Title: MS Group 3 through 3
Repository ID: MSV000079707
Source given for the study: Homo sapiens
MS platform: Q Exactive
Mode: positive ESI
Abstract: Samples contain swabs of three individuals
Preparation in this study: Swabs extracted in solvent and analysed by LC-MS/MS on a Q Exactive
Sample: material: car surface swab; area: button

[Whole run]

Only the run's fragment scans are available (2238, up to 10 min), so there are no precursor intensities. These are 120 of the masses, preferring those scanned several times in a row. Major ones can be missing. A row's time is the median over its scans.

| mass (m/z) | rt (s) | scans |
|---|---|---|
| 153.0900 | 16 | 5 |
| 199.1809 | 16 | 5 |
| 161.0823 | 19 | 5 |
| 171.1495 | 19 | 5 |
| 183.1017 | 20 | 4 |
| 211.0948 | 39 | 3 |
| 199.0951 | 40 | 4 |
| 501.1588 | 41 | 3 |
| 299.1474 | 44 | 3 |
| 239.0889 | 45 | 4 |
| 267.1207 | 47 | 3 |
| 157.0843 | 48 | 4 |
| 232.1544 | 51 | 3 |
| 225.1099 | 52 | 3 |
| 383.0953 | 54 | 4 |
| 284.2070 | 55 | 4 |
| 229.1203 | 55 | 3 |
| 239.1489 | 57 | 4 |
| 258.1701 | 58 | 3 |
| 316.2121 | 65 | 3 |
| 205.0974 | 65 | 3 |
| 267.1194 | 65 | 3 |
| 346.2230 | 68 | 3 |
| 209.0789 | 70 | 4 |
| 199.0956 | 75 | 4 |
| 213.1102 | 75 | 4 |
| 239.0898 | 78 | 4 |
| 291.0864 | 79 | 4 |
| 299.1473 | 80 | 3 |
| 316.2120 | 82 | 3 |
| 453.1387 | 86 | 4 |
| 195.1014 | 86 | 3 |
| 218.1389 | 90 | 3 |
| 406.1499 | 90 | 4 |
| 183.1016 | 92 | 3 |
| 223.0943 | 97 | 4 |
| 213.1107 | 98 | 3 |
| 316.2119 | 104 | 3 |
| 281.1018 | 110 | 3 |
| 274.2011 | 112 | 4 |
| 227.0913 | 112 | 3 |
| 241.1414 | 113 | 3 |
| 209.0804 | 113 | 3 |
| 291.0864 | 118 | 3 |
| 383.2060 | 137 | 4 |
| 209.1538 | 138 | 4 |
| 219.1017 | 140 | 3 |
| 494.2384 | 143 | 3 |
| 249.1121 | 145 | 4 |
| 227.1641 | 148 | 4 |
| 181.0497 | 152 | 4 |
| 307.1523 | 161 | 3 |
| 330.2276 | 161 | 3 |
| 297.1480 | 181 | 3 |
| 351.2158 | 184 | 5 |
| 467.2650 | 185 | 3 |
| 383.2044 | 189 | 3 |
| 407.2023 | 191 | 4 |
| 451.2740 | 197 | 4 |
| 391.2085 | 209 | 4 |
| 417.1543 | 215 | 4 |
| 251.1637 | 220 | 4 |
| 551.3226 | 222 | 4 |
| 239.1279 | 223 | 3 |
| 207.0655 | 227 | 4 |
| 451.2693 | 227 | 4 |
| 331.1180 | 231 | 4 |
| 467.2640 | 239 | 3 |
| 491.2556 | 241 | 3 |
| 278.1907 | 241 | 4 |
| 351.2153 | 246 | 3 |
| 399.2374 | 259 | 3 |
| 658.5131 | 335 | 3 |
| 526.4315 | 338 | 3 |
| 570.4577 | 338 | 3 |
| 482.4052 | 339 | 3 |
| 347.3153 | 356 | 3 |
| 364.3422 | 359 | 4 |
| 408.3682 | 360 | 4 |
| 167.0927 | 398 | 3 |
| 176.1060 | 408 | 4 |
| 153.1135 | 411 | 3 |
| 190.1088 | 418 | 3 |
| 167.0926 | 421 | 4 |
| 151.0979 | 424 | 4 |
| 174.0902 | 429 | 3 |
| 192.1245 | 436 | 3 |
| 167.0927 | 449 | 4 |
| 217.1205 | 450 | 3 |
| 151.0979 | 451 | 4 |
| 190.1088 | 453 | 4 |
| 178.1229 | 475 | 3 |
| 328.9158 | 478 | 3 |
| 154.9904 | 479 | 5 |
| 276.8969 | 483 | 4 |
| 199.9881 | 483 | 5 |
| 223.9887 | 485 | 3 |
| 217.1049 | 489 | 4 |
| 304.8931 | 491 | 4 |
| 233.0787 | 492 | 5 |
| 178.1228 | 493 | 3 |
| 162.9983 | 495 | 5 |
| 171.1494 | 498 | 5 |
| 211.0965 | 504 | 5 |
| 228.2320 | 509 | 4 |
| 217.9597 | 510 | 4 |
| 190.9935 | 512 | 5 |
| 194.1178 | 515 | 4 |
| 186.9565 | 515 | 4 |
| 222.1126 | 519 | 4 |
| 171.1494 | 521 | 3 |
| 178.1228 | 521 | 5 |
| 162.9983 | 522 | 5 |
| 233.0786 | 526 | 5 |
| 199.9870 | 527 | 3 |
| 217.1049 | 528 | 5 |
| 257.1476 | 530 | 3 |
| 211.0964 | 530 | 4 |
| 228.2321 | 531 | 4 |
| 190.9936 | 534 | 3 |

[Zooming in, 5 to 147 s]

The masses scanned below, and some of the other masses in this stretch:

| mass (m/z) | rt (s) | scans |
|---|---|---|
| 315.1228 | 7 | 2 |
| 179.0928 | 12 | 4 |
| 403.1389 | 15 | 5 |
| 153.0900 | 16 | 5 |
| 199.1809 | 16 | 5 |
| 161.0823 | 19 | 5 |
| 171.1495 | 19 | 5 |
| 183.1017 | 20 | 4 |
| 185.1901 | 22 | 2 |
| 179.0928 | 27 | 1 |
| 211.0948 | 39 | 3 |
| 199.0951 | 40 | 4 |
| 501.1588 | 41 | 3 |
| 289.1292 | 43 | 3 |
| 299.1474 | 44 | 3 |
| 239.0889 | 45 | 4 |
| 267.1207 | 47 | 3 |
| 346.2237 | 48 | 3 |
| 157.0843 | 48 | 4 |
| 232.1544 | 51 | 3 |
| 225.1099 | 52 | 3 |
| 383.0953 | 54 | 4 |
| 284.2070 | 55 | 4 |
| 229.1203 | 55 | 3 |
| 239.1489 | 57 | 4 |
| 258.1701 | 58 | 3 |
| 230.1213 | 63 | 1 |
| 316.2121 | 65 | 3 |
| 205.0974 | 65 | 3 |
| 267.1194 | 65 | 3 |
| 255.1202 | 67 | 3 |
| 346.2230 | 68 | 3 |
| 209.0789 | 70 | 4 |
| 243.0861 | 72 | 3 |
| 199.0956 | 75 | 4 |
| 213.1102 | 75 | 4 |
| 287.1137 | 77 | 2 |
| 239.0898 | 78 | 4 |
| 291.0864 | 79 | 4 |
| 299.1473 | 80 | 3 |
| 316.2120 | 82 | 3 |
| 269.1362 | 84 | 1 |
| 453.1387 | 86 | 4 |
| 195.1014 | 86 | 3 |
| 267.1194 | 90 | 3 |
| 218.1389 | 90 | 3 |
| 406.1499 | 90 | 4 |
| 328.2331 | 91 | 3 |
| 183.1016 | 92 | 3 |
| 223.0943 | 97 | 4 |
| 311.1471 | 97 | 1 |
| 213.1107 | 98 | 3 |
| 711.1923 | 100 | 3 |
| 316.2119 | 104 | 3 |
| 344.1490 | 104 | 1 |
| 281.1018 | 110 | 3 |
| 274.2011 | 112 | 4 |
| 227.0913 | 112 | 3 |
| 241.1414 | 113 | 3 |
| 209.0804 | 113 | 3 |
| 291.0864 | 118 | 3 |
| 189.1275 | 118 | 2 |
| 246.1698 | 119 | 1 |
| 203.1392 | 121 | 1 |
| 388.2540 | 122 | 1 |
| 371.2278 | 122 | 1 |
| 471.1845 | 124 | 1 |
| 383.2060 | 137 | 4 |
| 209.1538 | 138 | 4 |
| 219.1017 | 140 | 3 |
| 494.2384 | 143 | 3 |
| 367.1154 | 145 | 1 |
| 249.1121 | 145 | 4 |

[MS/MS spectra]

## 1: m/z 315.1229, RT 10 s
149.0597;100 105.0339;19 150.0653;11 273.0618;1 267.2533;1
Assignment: Fragments: 149.0597 C9H9O2+, 105.0339 C7H5O+. Likely Diethylene glycol dibenzoate, O=C(OCCOCCOC(=O)c1ccccc1)c1ccccc1 or a close isomer (C18H18O5, [M+H]+).
Structure candidates for C18H18O5 [M+H]+, most likely first:
Diethylene glycol dibenzoate, O=C(OCCOCCOC(=O)c1ccccc1)c1ccccc1 (42%)
none of these (58%)

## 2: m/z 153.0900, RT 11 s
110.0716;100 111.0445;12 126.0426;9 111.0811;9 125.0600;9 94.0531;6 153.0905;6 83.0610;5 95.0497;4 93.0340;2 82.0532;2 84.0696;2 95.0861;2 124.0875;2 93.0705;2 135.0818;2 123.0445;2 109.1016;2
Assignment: Fragment formulas: 125.0600 C7H9O2+, 111.0811 C7H11O+, 111.0445 C6H7O2+, 95.0497 C6H7O+. Ion C9H13O2+, likely [M+H]+ of C9H12O2; structure open.

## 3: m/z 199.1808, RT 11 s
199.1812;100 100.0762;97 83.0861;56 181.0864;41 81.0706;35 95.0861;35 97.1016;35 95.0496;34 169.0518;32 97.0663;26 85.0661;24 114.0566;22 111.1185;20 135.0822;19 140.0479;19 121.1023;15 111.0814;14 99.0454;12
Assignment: Best ion formula, uncertain: C11H23N2O+. The call may need more than this one scan.

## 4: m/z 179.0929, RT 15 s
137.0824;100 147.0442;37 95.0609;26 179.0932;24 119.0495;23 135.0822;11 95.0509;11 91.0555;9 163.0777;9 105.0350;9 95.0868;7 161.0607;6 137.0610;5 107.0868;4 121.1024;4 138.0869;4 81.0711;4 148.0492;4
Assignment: Neutral losses: C2H2O to 137.0824. Best ion formula, uncertain: C8H11N4O+. This scan alone may not settle the call.

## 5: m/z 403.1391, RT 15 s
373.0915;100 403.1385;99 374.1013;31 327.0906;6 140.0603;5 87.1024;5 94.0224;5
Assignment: Tentatively Nobiletin, COc1ccc(-c2cc(=O)c3c(OC)c(OC)c(OC)c(OC)c3o2)cc1OC (C21H22O8, [M+H]+).
Structure candidates for C21H22O8 [M+H]+, most likely first:
Nobiletin, COc1ccc(-c2cc(=O)c3c(OC)c(OC)c(OC)c(OC)c3o2)cc1OC (53%)
Hexamethylquercetagetin, COc1ccc(-c2oc3cc(OC)c(OC)c(OC)c3c(=O)c2OC)cc1OC (8%)
none of these (39%)

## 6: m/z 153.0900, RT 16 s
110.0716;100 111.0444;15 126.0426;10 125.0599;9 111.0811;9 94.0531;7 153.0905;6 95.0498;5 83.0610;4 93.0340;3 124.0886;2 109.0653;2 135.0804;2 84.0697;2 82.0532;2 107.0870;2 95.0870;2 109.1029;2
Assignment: Neutral losses: C3H6 to 111.0444. Assigned product ions: 125.0599 C7H9O2+, 111.0444 C6H7O2+. Ion C9H13O2+, likely [M+H]+ of C9H12O2; structure open.

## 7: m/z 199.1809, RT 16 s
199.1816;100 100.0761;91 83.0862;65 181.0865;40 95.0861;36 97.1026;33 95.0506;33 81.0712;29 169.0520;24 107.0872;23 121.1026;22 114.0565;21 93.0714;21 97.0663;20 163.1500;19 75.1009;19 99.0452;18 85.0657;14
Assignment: Best ion formula, uncertain: C11H23N2O+. The call may need more than this one scan.

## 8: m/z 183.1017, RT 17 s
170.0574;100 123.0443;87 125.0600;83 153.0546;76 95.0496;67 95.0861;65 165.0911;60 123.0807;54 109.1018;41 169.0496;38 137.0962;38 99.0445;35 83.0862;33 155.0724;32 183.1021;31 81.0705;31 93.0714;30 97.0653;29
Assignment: Neutral losses: H2O to 165.0911, CH2O2 to 137.0962, C2H2O3 to 109.1018. Ion C10H15O3+, likely [M+H]+ of C10H14O3; structure open.

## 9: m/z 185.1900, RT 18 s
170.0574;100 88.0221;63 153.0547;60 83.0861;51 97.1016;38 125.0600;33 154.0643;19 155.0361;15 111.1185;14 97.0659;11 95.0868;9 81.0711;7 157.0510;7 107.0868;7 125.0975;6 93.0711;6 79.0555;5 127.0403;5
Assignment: Fragment formulas: 97.1016 C7H13+, 83.0861 C6H11+. Ion C12H25O+, likely [M+H]+ of C12H24O; structure open. Much of the strong signal is not assigned to this ion.

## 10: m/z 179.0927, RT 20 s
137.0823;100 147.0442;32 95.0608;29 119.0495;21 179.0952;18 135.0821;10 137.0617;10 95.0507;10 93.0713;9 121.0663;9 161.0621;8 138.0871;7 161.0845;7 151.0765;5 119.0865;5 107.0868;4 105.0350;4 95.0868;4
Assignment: Neutral losses: C2H2O to 137.0823. Best ion formula, uncertain: C8H11N4O+. This scan alone may not settle the call.

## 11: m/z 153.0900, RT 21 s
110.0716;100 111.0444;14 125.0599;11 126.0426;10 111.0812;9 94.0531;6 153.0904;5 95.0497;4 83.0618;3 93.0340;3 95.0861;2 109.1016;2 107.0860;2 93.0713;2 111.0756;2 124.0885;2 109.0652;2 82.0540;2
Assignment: Neutral losses: C2H4 to 125.0599, C3H6 to 111.0444. Peaks explained: 125.0599 C7H9O2+, 111.0812 C7H11O+, 111.0444 C6H7O2+, 95.0497 C6H7O+. Ion C9H13O2+, likely [M+H]+ of C9H12O2; structure open.

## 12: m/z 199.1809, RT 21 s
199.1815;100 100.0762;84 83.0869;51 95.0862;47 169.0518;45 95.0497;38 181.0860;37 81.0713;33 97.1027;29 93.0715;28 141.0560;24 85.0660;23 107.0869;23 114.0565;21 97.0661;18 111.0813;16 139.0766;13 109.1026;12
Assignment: Best ion formula, uncertain: C11H23N2O+. The call may need more than this one scan.

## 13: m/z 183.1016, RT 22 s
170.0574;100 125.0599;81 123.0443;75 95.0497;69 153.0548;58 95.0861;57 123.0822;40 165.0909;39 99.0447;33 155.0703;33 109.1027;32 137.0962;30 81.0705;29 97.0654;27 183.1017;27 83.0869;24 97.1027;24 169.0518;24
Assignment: Neutral losses: H2O to 165.0909, C2H4 to 155.0703, CH2O2 to 137.0962. Assigned ions: 165.0909 C10H13O2+, 153.0548 C8H9O3+, 125.0599 C7H9O2+, 123.0443 C7H7O2+, 95.0861 C7H11+, 95.0497 C6H7O+. Ion C10H15O3+, likely [M+H]+ of C10H14O3; structure open.

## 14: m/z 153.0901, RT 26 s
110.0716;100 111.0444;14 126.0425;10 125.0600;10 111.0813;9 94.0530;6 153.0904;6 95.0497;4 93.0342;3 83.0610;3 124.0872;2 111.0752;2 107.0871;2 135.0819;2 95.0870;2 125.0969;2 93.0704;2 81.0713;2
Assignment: Neutral losses: C3H6 to 111.0444. Assigned ions: 125.0600 C7H9O2+, 111.0444 C6H7O2+. Ion C9H13O2+, likely [M+H]+ of C9H12O2; structure open.

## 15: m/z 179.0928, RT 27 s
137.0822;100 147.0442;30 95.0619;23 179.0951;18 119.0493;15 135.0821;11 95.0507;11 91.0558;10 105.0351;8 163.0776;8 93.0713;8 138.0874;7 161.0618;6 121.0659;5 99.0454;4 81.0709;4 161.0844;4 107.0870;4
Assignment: Neutral losses: C2H2O to 137.0822. Ion formula C8H11N4O+; adduct and structure open. Another ion of the same compound would help confirm this.

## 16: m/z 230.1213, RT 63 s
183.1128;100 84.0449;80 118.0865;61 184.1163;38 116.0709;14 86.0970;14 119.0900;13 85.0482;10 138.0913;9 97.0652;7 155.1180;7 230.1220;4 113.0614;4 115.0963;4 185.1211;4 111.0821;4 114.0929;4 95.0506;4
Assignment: [M+H]+ of C10H16N2O4; a weak lead is Pyroglutamylvaline, CC(C)C(NC(=O)C1CCC(=O)N1)C(=O)O or something close to it. Likely class: Carboxylic acids and derivatives. The selected precursor is its M+1 isotope peak.

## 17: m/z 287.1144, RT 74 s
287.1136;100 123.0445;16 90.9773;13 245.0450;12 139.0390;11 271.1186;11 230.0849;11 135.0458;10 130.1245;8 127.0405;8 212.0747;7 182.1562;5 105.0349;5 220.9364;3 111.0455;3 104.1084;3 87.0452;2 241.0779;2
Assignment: Peaks explained: 139.0390 C7H7O3+, 123.0445 C7H7O2+, 87.0452 C4H7O2+. Best ion formula, uncertain: C13H19O7+.

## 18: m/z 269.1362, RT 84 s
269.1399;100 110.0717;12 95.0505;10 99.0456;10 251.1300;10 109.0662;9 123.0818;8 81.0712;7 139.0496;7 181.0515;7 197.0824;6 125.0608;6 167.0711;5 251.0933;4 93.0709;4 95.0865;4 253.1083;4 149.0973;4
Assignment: Small ions: 110.0717 C5H8N3+. Commonly read as 110.0717 (histidine immonium), though other structures fit. No confident formula. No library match.

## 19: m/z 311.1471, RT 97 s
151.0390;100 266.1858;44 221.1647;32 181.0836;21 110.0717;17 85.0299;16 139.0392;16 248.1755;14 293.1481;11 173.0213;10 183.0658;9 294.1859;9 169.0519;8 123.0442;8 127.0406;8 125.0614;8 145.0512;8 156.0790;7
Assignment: Small ions: 145.0512 C7H5N4+, 123.0442 C7H7O2+, 110.0717 C5H8N3+. Commonly read as 110.0717 (histidine immonium), though other structures fit. No confident formula. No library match.

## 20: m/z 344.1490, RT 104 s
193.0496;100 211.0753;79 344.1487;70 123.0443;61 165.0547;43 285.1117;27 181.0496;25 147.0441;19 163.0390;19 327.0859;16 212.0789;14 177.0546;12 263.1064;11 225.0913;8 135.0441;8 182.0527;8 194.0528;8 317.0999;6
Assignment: Likely calcium adduct ion: CaC13H26N3O5+.

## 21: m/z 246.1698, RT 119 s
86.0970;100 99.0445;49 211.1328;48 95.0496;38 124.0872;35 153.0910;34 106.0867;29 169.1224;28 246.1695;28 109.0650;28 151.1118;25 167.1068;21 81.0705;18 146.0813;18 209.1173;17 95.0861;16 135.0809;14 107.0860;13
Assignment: Ion formula C12H24NO4+; adduct and structure open.

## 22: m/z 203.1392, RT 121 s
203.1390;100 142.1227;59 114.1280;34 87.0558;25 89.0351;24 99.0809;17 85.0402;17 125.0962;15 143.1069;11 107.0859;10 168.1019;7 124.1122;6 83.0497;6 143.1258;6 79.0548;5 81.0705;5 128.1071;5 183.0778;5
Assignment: Fragment formulas: 142.1227 C8H16NO+, 114.1280 C7H16N+, 89.0351 C2H5N2O2+, 87.0558 C3H7N2O+. Ion formula C9H19N2O3+; adduct and structure open.

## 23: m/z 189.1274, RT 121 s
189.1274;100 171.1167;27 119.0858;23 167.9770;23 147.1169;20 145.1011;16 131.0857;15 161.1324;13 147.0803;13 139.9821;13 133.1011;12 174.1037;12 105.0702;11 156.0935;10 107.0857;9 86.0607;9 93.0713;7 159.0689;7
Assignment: Fragment formulas: 171.1167 C13H15+, 147.1169 C11H15+, 119.0858 C9H11+. Ion formula C13H17O+; adduct and structure open.

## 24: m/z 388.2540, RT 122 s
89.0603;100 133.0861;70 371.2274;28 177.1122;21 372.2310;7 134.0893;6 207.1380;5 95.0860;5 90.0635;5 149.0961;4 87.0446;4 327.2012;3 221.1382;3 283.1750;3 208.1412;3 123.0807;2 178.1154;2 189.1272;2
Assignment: Neutral losses: NH3 to 371.2274. Assigned product ions: 371.2274 C16H35O9+, 133.0861 C6H13O3+, 89.0603 C4H9O2+. Likely Octaethylene glycol, OCCOCCOCCOCCOCCOCCOCCOCCO (C16H34O9, [M+NH4]+). Likely class: Organooxygen compounds.
Structure candidates for C16H34O9 [M+NH4]+, most likely first:
Octaethylene glycol, OCCOCCOCCOCCOCCOCCOCCOCCO (89%)
none of these (11%)

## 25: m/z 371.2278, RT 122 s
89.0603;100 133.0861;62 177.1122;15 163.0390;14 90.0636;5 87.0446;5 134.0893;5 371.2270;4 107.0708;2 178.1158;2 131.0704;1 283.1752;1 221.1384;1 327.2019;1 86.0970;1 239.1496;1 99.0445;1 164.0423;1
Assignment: Comes out with scan 24, and together they fit one molecule, C16H34O9, as [M+NH4]+ there and [M+H]+ here. That would make the ion C16H35O9+.

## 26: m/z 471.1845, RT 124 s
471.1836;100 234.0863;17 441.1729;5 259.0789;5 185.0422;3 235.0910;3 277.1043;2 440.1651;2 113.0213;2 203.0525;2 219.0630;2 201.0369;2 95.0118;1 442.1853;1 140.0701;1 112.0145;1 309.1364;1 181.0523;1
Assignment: Fragment formulas: 441.1729 C19H30NaO10+, 277.1043 C13H18NaO5+, 259.0789 C9H16NaO7+, 185.0422 C6H10NaO5+. Ion C20H32NaO11+, likely [M+Na]+ of C20H32O11; structure open.
Structure candidates for C20H32O11 [M+Na]+, most likely first:
COc1cc(CCCO)cc(OC)c1OC(CO)COC1OC(CO)C(O)C(O)C1O (in silico) (19%)
COc1cc(OC(CO)COC2OC(CO)C(O)C(O)C2O)c(OC)cc1CCCO (13%)
none of these (68%)

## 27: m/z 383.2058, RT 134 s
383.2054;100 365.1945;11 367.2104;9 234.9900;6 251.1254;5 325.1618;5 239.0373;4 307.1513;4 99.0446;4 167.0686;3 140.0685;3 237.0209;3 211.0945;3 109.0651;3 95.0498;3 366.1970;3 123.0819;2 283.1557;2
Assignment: Small ions: 109.0651 C7H9O+, 99.0446 C5H7O2+, 95.0498 C6H7O+. No confident formula. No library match.

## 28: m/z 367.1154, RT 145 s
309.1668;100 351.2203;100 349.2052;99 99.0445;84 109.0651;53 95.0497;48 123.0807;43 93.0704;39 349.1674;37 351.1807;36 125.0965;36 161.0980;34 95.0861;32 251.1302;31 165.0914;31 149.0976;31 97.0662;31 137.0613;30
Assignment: Ion formula C19H20NaO6+; adduct and structure open. Another ion of the same compound would help confirm this.

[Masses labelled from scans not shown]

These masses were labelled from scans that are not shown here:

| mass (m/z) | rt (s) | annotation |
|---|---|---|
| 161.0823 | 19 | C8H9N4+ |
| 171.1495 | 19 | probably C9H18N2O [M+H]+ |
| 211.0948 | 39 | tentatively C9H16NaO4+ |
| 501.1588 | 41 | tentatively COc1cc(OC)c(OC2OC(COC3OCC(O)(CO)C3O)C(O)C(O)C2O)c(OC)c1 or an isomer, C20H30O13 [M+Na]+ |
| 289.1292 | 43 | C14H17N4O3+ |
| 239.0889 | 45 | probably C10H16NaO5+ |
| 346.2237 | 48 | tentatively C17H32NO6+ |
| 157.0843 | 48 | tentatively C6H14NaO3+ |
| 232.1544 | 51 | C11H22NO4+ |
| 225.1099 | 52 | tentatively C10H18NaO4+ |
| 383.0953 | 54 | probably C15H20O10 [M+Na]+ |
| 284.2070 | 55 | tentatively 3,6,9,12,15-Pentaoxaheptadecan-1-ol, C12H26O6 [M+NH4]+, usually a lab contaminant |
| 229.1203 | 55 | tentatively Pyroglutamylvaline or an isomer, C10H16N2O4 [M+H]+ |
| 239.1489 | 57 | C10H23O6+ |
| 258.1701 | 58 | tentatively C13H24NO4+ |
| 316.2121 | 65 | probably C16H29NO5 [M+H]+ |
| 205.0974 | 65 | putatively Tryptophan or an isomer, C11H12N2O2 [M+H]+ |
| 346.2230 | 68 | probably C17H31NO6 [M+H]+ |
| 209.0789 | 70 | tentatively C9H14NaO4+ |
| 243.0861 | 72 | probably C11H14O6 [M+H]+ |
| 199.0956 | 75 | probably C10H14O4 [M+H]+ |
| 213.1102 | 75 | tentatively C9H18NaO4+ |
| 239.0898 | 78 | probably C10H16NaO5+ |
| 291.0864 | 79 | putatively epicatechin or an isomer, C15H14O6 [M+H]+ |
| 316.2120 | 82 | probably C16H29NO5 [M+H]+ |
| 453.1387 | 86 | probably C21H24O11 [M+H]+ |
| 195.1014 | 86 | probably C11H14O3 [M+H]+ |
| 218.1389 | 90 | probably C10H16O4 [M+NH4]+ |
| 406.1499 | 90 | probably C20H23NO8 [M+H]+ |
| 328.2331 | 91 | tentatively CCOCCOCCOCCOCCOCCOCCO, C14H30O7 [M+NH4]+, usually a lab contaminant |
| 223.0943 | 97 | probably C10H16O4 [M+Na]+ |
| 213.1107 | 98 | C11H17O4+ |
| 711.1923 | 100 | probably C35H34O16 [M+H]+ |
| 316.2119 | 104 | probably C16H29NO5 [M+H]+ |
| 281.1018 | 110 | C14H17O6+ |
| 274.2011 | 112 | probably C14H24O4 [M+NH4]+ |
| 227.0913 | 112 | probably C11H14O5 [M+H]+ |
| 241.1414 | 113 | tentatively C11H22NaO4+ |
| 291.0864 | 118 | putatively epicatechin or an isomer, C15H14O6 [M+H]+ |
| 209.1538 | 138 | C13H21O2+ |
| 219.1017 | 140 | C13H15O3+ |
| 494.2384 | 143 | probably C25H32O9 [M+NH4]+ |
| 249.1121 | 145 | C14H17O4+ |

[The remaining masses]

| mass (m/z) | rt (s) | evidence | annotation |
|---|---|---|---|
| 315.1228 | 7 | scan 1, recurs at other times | likely Diethylene glycol dibenzoate or an isomer, C18H18O5 [M+H]+, usually a lab contaminant (perhaps background, or a peak's tail) |
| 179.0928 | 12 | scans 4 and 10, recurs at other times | tentatively C8H11N4O+ (perhaps background, or a peak's tail) |
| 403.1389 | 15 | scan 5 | tentatively Nobiletin, C21H22O8 [M+H]+ |
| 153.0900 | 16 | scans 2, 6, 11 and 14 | probably C9H12O2 [M+H]+ |
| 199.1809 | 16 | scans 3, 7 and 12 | tentatively C11H23N2O+ |
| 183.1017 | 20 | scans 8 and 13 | probably C10H14O3 [M+H]+ |
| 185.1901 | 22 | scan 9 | probably C12H24O [M+H]+ (the spectrum may be mixed) |
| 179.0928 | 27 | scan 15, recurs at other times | probably C8H11N4O+ (perhaps background, or a peak's tail) |
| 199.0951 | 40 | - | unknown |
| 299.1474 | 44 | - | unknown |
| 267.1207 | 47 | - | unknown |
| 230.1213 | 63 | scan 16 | perhaps an isotope peak of C10H17N2O4+ |
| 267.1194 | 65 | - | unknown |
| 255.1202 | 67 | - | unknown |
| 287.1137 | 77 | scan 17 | tentatively C13H19O7+ |
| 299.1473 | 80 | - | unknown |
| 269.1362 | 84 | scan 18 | unknown |
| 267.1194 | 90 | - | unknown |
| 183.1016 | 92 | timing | probably [M+H-H2O]+ of the molecule that gives 218.1389 (C10H16O4) |
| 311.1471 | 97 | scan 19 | unknown |
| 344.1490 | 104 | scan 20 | probably a calcium adduct ion |
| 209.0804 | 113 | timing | probably [M+H-H2O]+ of the molecule that gives 227.0913 (C11H14O5) |
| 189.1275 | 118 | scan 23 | C13H17O+ |
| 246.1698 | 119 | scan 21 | C12H24NO4+ |
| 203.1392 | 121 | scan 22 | C9H19N2O3+ |
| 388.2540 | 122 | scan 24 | likely Octaethylene glycol, C16H34O9 [M+NH4]+, usually a lab contaminant |
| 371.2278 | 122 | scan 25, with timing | probably [M+H]+ of the molecule that gives 388.2540 (likely Octaethylene glycol), usually a lab contaminant |
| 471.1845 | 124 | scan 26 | probably C20H32O11 [M+Na]+ |
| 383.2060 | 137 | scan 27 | unknown |
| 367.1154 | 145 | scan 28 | probably C19H20NaO6+ |

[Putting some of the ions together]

- At 90 s, 2 masses probably come from one molecule, C10H16O4: 218.1389 [M+NH4]+ and 183.1016 [M+H-H2O]+.
- At 112 s, 2 masses probably come from one molecule, C11H14O5: 227.0913 [M+H]+ and 209.0804 [M+H-H2O]+.
- At 122 s, 2 masses probably come from one molecule, likely Octaethylene glycol (C16H34O9), usually a lab contaminant: 388.2540 [M+NH4]+ and 371.2278 [M+H]+.